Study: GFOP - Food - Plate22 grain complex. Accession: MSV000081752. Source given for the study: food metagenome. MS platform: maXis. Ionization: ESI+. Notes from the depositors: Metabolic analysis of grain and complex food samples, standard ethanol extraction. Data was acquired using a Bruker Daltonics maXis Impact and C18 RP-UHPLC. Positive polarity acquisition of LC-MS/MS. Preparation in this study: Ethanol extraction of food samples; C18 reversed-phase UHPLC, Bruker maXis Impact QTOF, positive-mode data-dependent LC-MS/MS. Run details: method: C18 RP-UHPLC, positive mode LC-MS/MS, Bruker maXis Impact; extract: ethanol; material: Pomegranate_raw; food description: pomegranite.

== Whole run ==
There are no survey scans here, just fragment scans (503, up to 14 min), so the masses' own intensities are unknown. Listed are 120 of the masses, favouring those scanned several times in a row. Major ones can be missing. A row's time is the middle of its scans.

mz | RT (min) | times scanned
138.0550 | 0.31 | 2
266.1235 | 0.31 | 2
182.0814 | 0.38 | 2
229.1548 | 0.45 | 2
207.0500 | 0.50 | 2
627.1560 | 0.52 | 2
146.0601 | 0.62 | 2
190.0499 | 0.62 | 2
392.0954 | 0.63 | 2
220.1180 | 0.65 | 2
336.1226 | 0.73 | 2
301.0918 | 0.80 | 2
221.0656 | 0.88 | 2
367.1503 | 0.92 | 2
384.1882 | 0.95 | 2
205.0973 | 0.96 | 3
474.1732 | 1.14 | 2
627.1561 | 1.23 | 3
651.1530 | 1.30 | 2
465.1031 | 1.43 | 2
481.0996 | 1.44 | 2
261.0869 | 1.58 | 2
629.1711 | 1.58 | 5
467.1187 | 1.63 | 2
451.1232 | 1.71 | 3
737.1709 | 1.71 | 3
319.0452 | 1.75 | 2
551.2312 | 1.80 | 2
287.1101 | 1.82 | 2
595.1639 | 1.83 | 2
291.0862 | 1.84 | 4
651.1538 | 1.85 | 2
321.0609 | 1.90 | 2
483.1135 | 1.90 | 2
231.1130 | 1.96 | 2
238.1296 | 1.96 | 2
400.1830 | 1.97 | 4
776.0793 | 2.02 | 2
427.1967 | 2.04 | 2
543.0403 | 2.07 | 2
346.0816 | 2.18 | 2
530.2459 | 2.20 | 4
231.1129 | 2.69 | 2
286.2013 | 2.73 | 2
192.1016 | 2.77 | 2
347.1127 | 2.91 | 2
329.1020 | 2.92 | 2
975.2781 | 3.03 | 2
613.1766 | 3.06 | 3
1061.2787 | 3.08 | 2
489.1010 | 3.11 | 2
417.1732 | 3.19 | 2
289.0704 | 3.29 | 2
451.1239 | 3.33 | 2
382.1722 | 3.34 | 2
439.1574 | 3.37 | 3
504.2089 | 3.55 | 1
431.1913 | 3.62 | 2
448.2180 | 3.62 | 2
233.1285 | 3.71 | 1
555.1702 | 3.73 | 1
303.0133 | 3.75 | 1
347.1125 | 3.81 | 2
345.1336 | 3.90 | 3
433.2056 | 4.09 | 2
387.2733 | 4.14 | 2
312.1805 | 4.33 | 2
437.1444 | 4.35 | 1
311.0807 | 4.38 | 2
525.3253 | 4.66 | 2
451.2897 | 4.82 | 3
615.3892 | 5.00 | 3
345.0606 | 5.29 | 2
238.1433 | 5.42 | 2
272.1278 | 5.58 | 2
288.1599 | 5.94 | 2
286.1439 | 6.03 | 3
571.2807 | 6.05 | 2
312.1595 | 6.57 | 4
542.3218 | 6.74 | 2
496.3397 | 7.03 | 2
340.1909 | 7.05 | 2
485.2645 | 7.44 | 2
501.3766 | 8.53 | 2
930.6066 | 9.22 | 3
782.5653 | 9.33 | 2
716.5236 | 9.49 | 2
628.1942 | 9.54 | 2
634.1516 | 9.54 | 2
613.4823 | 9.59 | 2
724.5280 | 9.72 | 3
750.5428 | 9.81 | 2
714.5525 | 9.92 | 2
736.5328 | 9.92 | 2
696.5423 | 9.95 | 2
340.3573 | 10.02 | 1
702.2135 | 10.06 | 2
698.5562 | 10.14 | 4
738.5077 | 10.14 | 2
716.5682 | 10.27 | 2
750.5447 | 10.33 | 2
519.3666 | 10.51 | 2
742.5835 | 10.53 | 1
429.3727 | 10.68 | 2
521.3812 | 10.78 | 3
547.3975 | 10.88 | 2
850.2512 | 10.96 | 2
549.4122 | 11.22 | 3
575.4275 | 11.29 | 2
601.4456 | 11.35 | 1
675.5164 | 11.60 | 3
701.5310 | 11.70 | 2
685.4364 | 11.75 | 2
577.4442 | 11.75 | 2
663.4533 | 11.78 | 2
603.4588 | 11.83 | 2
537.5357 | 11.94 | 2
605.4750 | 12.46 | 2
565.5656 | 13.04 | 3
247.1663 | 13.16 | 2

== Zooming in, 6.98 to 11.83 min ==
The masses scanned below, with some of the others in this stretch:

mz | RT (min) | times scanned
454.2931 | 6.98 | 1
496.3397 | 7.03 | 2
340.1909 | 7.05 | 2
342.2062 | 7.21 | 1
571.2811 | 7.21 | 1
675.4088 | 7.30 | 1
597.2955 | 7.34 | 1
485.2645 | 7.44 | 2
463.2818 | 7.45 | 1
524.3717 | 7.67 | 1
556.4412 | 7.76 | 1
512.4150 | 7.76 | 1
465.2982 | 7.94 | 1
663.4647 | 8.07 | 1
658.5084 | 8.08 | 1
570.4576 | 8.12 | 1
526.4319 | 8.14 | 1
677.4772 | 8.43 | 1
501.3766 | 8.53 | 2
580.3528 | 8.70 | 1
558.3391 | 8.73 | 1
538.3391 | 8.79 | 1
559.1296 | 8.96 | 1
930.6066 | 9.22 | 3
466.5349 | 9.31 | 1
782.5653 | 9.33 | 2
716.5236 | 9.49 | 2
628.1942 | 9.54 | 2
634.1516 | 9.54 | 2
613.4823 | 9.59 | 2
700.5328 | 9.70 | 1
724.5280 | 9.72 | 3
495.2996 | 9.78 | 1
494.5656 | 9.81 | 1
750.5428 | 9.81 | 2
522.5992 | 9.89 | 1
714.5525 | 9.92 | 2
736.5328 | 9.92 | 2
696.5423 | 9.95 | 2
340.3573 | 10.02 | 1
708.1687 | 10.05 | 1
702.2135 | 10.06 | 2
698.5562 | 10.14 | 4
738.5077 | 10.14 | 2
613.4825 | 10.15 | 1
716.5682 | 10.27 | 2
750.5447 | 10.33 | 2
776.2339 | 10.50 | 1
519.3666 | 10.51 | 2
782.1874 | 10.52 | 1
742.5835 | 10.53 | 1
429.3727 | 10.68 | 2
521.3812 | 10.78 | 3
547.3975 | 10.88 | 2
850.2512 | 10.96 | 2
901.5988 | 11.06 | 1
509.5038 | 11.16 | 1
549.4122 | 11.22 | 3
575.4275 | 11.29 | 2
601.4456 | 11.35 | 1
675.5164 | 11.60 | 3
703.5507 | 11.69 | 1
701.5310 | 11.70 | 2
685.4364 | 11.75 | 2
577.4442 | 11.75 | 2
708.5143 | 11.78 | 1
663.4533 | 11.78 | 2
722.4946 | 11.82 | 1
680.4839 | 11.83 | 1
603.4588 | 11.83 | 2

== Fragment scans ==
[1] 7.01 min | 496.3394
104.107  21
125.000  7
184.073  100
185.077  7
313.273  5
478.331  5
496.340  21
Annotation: LPC 16:0, C24H50NO7P, [M+H]+; lysophosphatidylcholine by its class-specific fragments. Branching and the place of the chain on the backbone are not determined.
Peak formulas, by exact mass: 496.340 = C24H51NO7P+ precursor; 478.331 = C24H49NO6P+ (H2O lost); 313.273 = C19H37O3+; 184.073 = C5H15NO4P+; 125.000 = C2H6O4P+; 104.107 = C5H14NO+

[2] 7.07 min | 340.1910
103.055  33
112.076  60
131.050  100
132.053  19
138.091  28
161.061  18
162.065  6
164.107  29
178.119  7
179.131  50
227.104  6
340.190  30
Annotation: The ion is C21H26NO3+. (p = 0.99). Class: Benzodioxoles.
Peak formulas, by exact mass: 340.190 = C21H26NO3+ precursor; 179.131 = C11H17NO+•; 164.107 = C10H14NO+; 161.061 = C10H9O2+; 138.091 = C8H12NO+; 131.050 = C9H7O+; 112.076 = C6H10NO+; 103.055 = C8H7+

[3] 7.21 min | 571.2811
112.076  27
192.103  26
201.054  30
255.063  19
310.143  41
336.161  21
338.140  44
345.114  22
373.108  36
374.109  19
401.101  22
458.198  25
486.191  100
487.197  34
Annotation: Tentatively O=C(C1C=CC(c2ccc3c(c2)OCO3)C(C=Cc2ccc3c(c2)OCO3)C1C(=O)N1CCCCC1)N1CCCCC1 or a related isomer (C34H38N2O6, [M+H]+). (p = 0.51). Class: Benzodioxoles.
Possible structures for C34H38N2O6 [M+H]+ (probability): O=C(C1C=CC(c2ccc3c(c2)OCO3)C(C=Cc2ccc3c(c2)OCO3)C1C(=O)N1CCCCC1)N1CCCCC1 0.29; O=C(C1C=CC(c2ccc3c(c2)OCO3)C(C(=O)N2CCCCC2)C1C=Cc1ccc2c(c1)OCO2)N1CCCCC1 0.13; Pipercyclobutanamide A(rel), O=C(C=CC1C(C=Cc2ccc3c(c2)OCO3)C(C(=O)N2CCCCC2)C1c1ccc2c(c1)OCO2)N1CCCCC1 0.05; O=C(C=CC1C(c2ccc3c(c2)OCO3)C=CC(C(=O)N2CCCCC2)C1c1ccc2c(c1)OCO2)N1CCCCC1 0.05; O=C(C1C(C=Cc2ccc3c(c2)OCO3)C(C=Cc2ccc3c(c2)OCO3)C1C(=O)N1CCCCC1)N1CCCCC1 0.03; other 0.45
Peak formulas, by exact mass: 486.191 = C29H28NO6+ (C5H11N lost); 458.198 = C28H28NO5+; 401.101 = C24H17O6+; 373.108 = C23H17O5+; 345.114 = C22H17O4+; 338.140 = C20H20NO4+; 336.161 = C21H22NO3+; 310.143 = C19H20NO3+; 201.054 = C12H9O3+; 192.103 = C11H14NO2+; 112.076 = C6H10NO+

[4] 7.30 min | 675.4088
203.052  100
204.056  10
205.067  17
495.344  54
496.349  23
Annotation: Tentative composition C36H60NaO10+. (p = 0.68).
Peak formulas, by exact mass: 495.344 = C30H48NaO4+; 203.052 = C6H12NaO6+

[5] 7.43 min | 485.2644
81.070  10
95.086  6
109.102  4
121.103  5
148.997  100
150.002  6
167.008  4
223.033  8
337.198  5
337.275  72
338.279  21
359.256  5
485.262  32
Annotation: Tentatively CCCCCC=CCC=CCCCCCCCC(=O)OCC(O)COP(=O)(O)OCC or a related isomer (C23H43O7P, [M+Na]+). (p = 0.52). Class: Glycerophospholipids.
Possible structures for C23H43O7P [M+Na]+ (probability): CCCCCC=CCC=CCCCCCCCC(=O)OCC(O)COP(=O)(O)OCC 0.35; CCCCCC=CCC=CCCCCCCCC(=O)OCC(O)COP(=O)(OC)OC (in silico) 0.07; other 0.58
Peak formulas, by exact mass: 485.262 = C23H43NaO7P+ precursor; 359.256 = C21H36NaO3+; 337.275 = C21H37O3+; 167.008 = C2H9NaO5P+; 148.997 = C2H7NaO4P+; 109.102 = C8H13+; 95.086 = C7H11+; 81.070 = C6H9+

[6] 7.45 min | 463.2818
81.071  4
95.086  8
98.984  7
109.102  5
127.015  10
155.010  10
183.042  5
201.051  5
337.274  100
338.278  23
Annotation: Elutes with scan 5, and together they fit one molecule, C23H43O7P, as [M+Na]+ there and [M+H]+ here. Tentatively CCCCCC=CCC=CCCCCCCCC(=O)OCC(O)COP(=O)(O)OCC or a related isomer (C23H43O7P, [M+H]+). (p = 0.53). Class: Glycerophospholipids.
Possible structures for C23H43O7P [M+H]+ (probability): CCCCCC=CCC=CCCCCCCCC(=O)OCC(O)COP(=O)(O)OCC 0.41; CCCCCC=CCC=CCCCCCCCC(=O)OC(CO)COP(=O)(O)OCC (in silico) 0.05; other 0.54
Peak formulas, by exact mass: 337.274 = C21H37O3+; 183.042 = C5H12O5P+; 155.010 = C3H8O5P+; 127.015 = C2H8O4P+; 98.984 = H4O4P+; 95.086 = C7H11+; 81.071 = C6H9+

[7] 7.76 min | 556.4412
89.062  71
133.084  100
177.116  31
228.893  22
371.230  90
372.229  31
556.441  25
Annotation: Tentative composition C28H62NO9+. The call may need more than this one scan. Some main peaks are unassigned, so the spectrum may be mixed.

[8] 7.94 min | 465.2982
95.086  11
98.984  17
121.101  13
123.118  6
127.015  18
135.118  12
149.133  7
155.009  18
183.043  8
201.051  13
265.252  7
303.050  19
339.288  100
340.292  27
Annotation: Tentative composition C28H42NaO4+. Another ion of the same compound would help confirm this.

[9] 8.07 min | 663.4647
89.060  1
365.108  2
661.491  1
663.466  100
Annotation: Tentative composition C33H68NaO11+. Another ion of the same compound would help confirm this.

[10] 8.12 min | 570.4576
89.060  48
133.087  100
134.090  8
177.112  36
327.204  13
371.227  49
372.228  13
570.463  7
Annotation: Likely formula C29H60O9 ([M+NH4]+, ion C29H64NO9+). This scan alone may not settle the call. (p = 0.73).
Possible structures for C29H60O9 [M+NH4]+ (probability): CCCCCCCCCCCCCOCCOCCOCCOCCOCCOCCOCCOCCO 0.16; other 0.84
Peak formulas, by exact mass: 570.463 = C29H64NO9+ precursor; 371.227 = C16H35O9+; 177.112 = C8H17O4+; 89.060 = C4H9O2+

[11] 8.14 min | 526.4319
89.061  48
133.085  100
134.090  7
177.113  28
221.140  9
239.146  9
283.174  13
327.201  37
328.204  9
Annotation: Tentative composition C27H60NO8+. The call may need more than this one scan.

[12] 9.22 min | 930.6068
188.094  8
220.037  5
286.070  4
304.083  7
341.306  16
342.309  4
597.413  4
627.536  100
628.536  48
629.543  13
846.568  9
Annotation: The ion is C49H89NO13P+. (p = 1.00). Class: Glycerophospholipids.
Peak formulas, by exact mass: 846.568 = C48H81NO9P+; 627.536 = C41H71O4+; 597.413 = C30H62O9P+; 341.306 = C21H41O3+; 304.083 = C15H14NO6+; 220.037 = C7H11NO5P+

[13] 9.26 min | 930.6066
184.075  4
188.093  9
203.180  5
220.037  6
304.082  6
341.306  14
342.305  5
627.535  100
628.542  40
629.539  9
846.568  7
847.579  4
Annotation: Likely formula C49H88NO13P ([M+H]+, ion C49H89NO13P+). (p = 0.89). Class: Glycerophospholipids.
Peak formulas, by exact mass: 846.568 = C48H81NO9P+; 628.542 = C37H75NO4P+; 627.535 = C41H71O4+; 341.306 = C21H41O3+; 304.082 = C15H14NO6+; 220.037 = C7H11NO5P+; 203.180 = C15H23+

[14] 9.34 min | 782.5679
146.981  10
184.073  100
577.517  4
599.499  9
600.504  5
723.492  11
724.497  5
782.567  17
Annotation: The ion is C42H82NNaO8P+. (p = 0.97). Class: Glycerophospholipids.
Peak formulas, by exact mass: 782.567 = C42H82NNaO8P+ precursor; 723.492 = C39H73NaO8P+ (C3H9N lost)

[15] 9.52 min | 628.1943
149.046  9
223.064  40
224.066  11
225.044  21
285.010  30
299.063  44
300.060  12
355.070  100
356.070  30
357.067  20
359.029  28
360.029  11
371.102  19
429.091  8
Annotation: Reads as siloxane background ion. (p = 0.95)

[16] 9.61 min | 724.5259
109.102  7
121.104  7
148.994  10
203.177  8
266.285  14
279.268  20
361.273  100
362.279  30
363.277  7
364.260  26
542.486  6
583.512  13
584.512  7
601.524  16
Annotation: The ion is C41H75NO7P+. (p = 1.00). Class: Glycerophospholipids.
Peak formulas, by exact mass: 364.260 = C18H39NO4P+; 361.273 = C23H37O3+; 279.268 = C19H35O+; 266.285 = C18H36N+; 109.102 = C8H13+

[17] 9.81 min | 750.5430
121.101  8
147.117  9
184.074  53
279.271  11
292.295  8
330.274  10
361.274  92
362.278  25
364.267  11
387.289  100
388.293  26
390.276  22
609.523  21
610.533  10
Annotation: The ion is C43H77NO7P+. (p = 0.99). Class: Glycerophospholipids.
Peak formulas, by exact mass: 610.533 = C37H73NO3P+; 390.276 = C20H41NO4P+; 387.289 = C25H39O3+; 361.274 = C23H37O3+; 184.074 = C5H15NO4P+; 147.117 = C11H15+; 121.101 = C9H13+

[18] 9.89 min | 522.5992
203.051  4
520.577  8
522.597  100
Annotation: Tentative composition C36H76N+. This scan alone may not settle the call.

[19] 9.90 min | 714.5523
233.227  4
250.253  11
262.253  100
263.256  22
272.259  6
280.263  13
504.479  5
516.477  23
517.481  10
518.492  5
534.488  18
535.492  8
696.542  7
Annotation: A weak lead: HexCer 34:2;O3, C40H75NO9, [M+H]+. (p = 0.53).
Peak formulas, by exact mass: 696.542 = C40H74NO8+ (H2O lost); 534.488 = C34H64NO3+; 518.492 = C34H64NO2+; 516.477 = C34H62NO2+; 504.479 = C33H62NO2+; 280.263 = C18H34NO+; 272.259 = C16H34NO2+; 262.253 = C18H32N+; 250.253 = C17H32N+; 233.227 = C17H29+

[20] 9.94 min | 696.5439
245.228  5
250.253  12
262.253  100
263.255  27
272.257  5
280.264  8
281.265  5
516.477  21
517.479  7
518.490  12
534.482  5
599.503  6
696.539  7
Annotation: Appears at about the same time as scan 19, and together they fit one molecule, C40H75NO9, as [M+H]+ there and [M+H-H2O]+ here. The ion is then C40H74NO8+.
Peak formulas, by exact mass: 696.539 = C40H74NO8+ precursor; 599.503 = C39H67O4+; 516.477 = C34H62NO2+; 280.264 = C18H34NO+; 262.253 = C18H32N+; 250.253 = C17H32N+

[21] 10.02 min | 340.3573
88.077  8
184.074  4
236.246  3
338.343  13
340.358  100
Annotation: The ion is C22H46NO+.

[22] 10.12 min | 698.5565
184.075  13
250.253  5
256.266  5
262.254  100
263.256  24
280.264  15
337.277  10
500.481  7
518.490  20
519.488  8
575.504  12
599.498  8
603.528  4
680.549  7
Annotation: Likely formula C40H75NO8 ([M+H]+, ion C40H76NO8+). (p = 0.96). Class: Sphingolipids.
Peak formulas, by exact mass: 680.549 = C40H74NO7+ (H2O lost); 575.504 = C37H67O4+; 500.481 = C34H62NO+; 337.277 = C24H35N+•; 280.264 = C18H34NO+; 262.254 = C18H32N+; 250.253 = C17H32N+

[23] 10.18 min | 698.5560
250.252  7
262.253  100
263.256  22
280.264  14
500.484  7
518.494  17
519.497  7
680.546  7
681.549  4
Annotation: Likely formula C40H75NO8 ([M+H]+, ion C40H76NO8+). (p = 0.99). Class: Sphingolipids.
Peak formulas, by exact mass: 680.546 = C40H74NO7+ (H2O lost); 518.494 = C34H64NO2+; 500.484 = C34H62NO+; 280.264 = C18H34NO+; 262.253 = C18H32N+

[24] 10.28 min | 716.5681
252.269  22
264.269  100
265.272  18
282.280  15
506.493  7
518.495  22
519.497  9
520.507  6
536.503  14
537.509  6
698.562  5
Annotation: Likely formula C40H77NO9 ([M+H]+, ion C40H78NO9+). (p = 1.00). Class: Sphingolipids.
Peak formulas, by exact mass: 536.503 = C34H66NO3+; 518.495 = C34H64NO2+; 506.493 = C33H64NO2+; 282.280 = C18H36NO+; 264.269 = C18H34N+; 252.269 = C17H34N+

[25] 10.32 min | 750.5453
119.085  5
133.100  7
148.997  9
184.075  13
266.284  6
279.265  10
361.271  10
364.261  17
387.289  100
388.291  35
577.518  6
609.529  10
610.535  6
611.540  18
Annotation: The ion is C43H77NO7P+. (p = 1.00). Class: Glycerophospholipids.
Peak formulas, by exact mass: 611.540 = C41H71O3+; 610.535 = C37H73NO3P+; 577.518 = C37H69O4+; 387.289 = C25H39O3+; 364.261 = C18H39NO4P+; 266.284 = C18H36N+; 133.100 = C10H13+

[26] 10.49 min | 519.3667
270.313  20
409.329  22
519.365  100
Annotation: Tentative composition C29H52NaO6+.
Peak formulas, by exact mass: 519.365 = C29H52NaO6+ precursor; 409.329 = C23H46NaO4+

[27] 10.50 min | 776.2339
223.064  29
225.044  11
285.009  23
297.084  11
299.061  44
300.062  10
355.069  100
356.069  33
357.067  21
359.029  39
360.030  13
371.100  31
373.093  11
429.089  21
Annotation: Reads as siloxane background ion. (p = 0.95)

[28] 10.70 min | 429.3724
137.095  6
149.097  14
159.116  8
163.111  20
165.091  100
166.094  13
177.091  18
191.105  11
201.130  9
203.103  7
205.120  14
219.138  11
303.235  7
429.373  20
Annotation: The ion is C29H49O2+. (p = 0.96). Class: Prenol lipids. This scan alone may not settle the call.
Possible structures for C29H48O2 [M+H]+ (probability): Cc1c(C)c2c(c(C)c1O)CCC(C)(C=CCC(C)CCCC(C)CCCC(C)C)O2 0.23; other 0.77
Peak formulas, by exact mass: 429.373 = C29H49O2+ precursor; 219.138 = C14H19O2+; 177.091 = C11H13O2+; 165.091 = C10H13O2+; 163.111 = C11H15O+; 149.097 = C10H13O+

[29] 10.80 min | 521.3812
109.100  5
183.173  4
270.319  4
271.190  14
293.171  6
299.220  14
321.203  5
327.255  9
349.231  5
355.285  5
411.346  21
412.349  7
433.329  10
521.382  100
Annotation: Likely formula C29H54O6 ([M+Na]+, ion C29H54NaO6+). (p = 0.97). Class: Glycerolipids.
Peak formulas, by exact mass: 521.382 = C29H54NaO6+ precursor; 433.329 = C25H46NaO4+ (C4H8O2 lost); 355.285 = C21H39O4+; 321.203 = C17H30NaO4+; 299.220 = C15H32NaO4+; 293.171 = C15H26NaO4+; 271.190 = C15H27O4+; 109.100 = C8H13+

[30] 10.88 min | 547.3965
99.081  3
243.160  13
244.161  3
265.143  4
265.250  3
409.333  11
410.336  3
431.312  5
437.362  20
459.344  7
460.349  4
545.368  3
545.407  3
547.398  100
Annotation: Tentative composition C31H56NaO6+.
Peak formulas, by exact mass: 547.398 = C31H56NaO6+ precursor; 459.344 = C27H48NaO4+ (C4H8O2 lost); 409.333 = C25H45O4+; 265.250 = C16H34NaO+; 265.143 = C15H21O4+; 243.160 = C13H23O4+; 99.081 = C6H11O+

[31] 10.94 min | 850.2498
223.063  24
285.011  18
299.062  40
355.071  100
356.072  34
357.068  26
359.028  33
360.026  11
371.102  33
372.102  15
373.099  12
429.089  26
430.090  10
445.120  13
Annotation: Reads as siloxane background ion. (p = 0.95)

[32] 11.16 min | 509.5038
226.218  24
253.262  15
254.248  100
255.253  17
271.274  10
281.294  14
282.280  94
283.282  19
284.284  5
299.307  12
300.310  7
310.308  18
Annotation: Tentatively N-[2-(tetradecanoylamino)ethyl]hexadecanamide, CCCCCCCCCCCCCCCC(=O)NCCNC(=O)CCCCCCCCCCCCC or a related isomer (C32H64N2O2, [M+H]+). (p = 0.50). Class: Fatty Acyls.
Peak formulas, by exact mass: 299.307 = C18H39N2O+; 282.280 = C18H36NO+; 281.294 = C18H37N2+; 271.274 = C16H35N2O+; 254.248 = C16H32NO+; 226.218 = C14H28NO+

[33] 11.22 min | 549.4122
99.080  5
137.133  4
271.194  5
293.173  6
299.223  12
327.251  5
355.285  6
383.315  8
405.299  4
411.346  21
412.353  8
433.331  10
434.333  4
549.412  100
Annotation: Tentative composition C31H58NaO6+.
Peak formulas, by exact mass: 549.412 = C31H58NaO6+ precursor; 405.299 = C23H42NaO4+; 355.285 = C21H39O4+; 327.251 = C17H36NaO4+; 299.223 = C17H31O4+; 293.173 = C15H26NaO4+; 137.133 = C10H17+; 99.080 = C6H11O+

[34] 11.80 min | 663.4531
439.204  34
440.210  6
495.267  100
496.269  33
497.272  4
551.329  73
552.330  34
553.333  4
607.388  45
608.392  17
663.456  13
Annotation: Level 2: Tris(2,4-di-tert-butylphenyl)phosphate | C42H63O4P | [M+H]+ | CC(C)(C)c1ccc(OP(=O)(Oc2ccc(C(C)(C)C)cc2C(C)(C)C)Oc2ccc(C(C)(C)C)cc2C(C)(C)C)c(C(C)(C)C)c1 No standard was run, so an isomer is possible. Compound class: Organic acids and derivatives / Organic phosphoric acids and derivatives.
Peak formulas, by exact mass: 663.456 = C42H64O4P+ precursor; 551.329 = C34H48O4P+; 495.267 = C30H40O4P+; 439.204 = C26H32O4P+

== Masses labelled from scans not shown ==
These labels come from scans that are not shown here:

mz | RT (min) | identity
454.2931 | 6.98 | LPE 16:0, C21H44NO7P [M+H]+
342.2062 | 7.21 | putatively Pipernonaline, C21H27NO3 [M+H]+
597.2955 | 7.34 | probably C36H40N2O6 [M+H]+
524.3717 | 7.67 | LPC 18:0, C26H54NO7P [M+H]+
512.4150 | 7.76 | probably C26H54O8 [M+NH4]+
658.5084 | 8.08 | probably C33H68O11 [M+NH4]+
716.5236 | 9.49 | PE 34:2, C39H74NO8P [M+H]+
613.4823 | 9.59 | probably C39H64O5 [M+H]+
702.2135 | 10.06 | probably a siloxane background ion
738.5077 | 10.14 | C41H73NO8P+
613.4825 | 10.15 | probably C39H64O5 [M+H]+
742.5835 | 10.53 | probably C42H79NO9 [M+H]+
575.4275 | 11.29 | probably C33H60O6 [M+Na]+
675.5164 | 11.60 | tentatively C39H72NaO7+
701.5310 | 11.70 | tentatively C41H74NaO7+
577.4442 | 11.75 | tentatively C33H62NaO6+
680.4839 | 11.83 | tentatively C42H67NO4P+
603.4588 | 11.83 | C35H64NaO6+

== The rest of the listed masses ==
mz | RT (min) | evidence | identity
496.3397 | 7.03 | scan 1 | LPC 16:0, C24H50NO7P [M+H]+
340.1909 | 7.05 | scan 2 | C21H26NO3+
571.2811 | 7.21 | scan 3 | tentatively O=C(C1C=CC(c2ccc3c(c2)OCO3)C(C=Cc2ccc3c(c2)OCO3)C1C(=O)N1CCCCC1)N1CCCCC1 or an isomer, C34H38N2O6 [M+H]+
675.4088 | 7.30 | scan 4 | tentatively C36H60NaO10+
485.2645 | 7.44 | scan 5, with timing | probably [M+Na]+ of the molecule that gives 463.2818 (tentatively CCCCCC=CCC=CCCCCCCCC(=O)OCC(O)COP(=O)(O)OCC or an isomer)
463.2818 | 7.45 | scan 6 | tentatively CCCCCC=CCC=CCCCCCCCC(=O)OCC(O)COP(=O)(O)OCC or an isomer, C23H43O7P [M+H]+
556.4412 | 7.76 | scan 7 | tentatively C28H62NO9+ (the spectrum may be mixed)
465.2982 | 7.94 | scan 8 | tentatively C28H42NaO4+
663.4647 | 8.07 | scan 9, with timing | probably [M+Na]+ of the molecule that gives 658.5084 (C33H68O11)
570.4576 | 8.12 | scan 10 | probably C29H60O9 [M+NH4]+
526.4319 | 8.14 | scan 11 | tentatively C27H60NO8+
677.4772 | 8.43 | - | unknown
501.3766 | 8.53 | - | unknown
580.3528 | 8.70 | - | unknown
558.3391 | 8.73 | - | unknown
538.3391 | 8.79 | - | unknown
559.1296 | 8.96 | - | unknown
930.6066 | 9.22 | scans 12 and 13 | probably C49H88NO13P [M+H]+
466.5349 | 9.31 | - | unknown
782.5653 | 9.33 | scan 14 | C42H82NNaO8P+
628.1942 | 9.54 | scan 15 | probably a siloxane background ion
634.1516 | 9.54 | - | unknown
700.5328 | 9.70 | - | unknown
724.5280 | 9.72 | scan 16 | C41H75NO7P+
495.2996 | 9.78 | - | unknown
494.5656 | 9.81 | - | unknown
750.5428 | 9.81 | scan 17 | C43H77NO7P+
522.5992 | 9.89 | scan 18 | tentatively C36H76N+
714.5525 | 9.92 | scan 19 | tentatively HexCer 34:2;O3, C40H75NO9 [M+H]+
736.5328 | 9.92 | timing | probably [M+Na]+ of the molecule that gives 714.5525 (tentatively HexCer 34:2;O3)
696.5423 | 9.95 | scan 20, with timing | probably [M+H-H2O]+ of the molecule that gives 714.5525 (tentatively HexCer 34:2;O3)
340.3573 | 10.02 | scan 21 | probably C22H46NO+
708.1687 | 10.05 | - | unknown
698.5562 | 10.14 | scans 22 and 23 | probably C40H75NO8 [M+H]+
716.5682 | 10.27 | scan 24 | probably C40H77NO9 [M+H]+
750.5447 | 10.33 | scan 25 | C43H77NO7P+
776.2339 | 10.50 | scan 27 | probably a siloxane background ion
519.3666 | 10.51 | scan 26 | tentatively C29H52NaO6+
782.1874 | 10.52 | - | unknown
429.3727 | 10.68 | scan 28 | probably C29H49O2+
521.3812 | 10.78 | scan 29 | probably C29H54O6 [M+Na]+
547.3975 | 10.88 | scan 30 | tentatively C31H56NaO6+
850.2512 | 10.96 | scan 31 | probably a siloxane background ion
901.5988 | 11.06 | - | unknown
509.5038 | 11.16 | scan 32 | tentatively N-[2-(tetradecanoylamino)ethyl]hexadecanamide or an isomer, C32H64N2O2 [M+H]+, usually a lab contaminant
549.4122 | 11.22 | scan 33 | tentatively C31H58NaO6+
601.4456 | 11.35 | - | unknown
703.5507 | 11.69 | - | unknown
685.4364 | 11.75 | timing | probably [M+Na]+ of the molecule that gives 663.4533 (putatively Tris(2,4-di-tert-butylphenyl)phosphate), usually a lab contaminant
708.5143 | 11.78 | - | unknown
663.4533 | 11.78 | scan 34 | putatively Tris(2,4-di-tert-butylphenyl)phosphate, C42H63O4P [M+H]+, usually a lab contaminant
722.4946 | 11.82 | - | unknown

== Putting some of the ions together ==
- At 7.45 min, 2 masses probably come from one molecule, tentatively CCCCCC=CCC=CCCCCCCCC(=O)OCC(O)COP(=O)(O)OCC or an isomer (C23H43O7P): 463.2818 [M+H]+ and 485.2645 [M+Na]+.
- At 8.08 min, 2 masses probably come from one molecule, C33H68O11: 658.5084 [M+NH4]+ and 663.4647 [M+Na]+.
- At 9.92 min, 3 masses probably come from one molecule, tentatively HexCer 34:2;O3 (C40H75NO9): 714.5525 [M+H]+, 736.5328 [M+Na]+ and 696.5423 [M+H-H2O]+.
- At 11.78 min, 2 masses probably come from one molecule, putatively Tris(2,4-di-tert-butylphenyl)phosphate (C42H63O4P), usually a lab contaminant: 663.4533 [M+H]+ and 685.4364 [M+Na]+.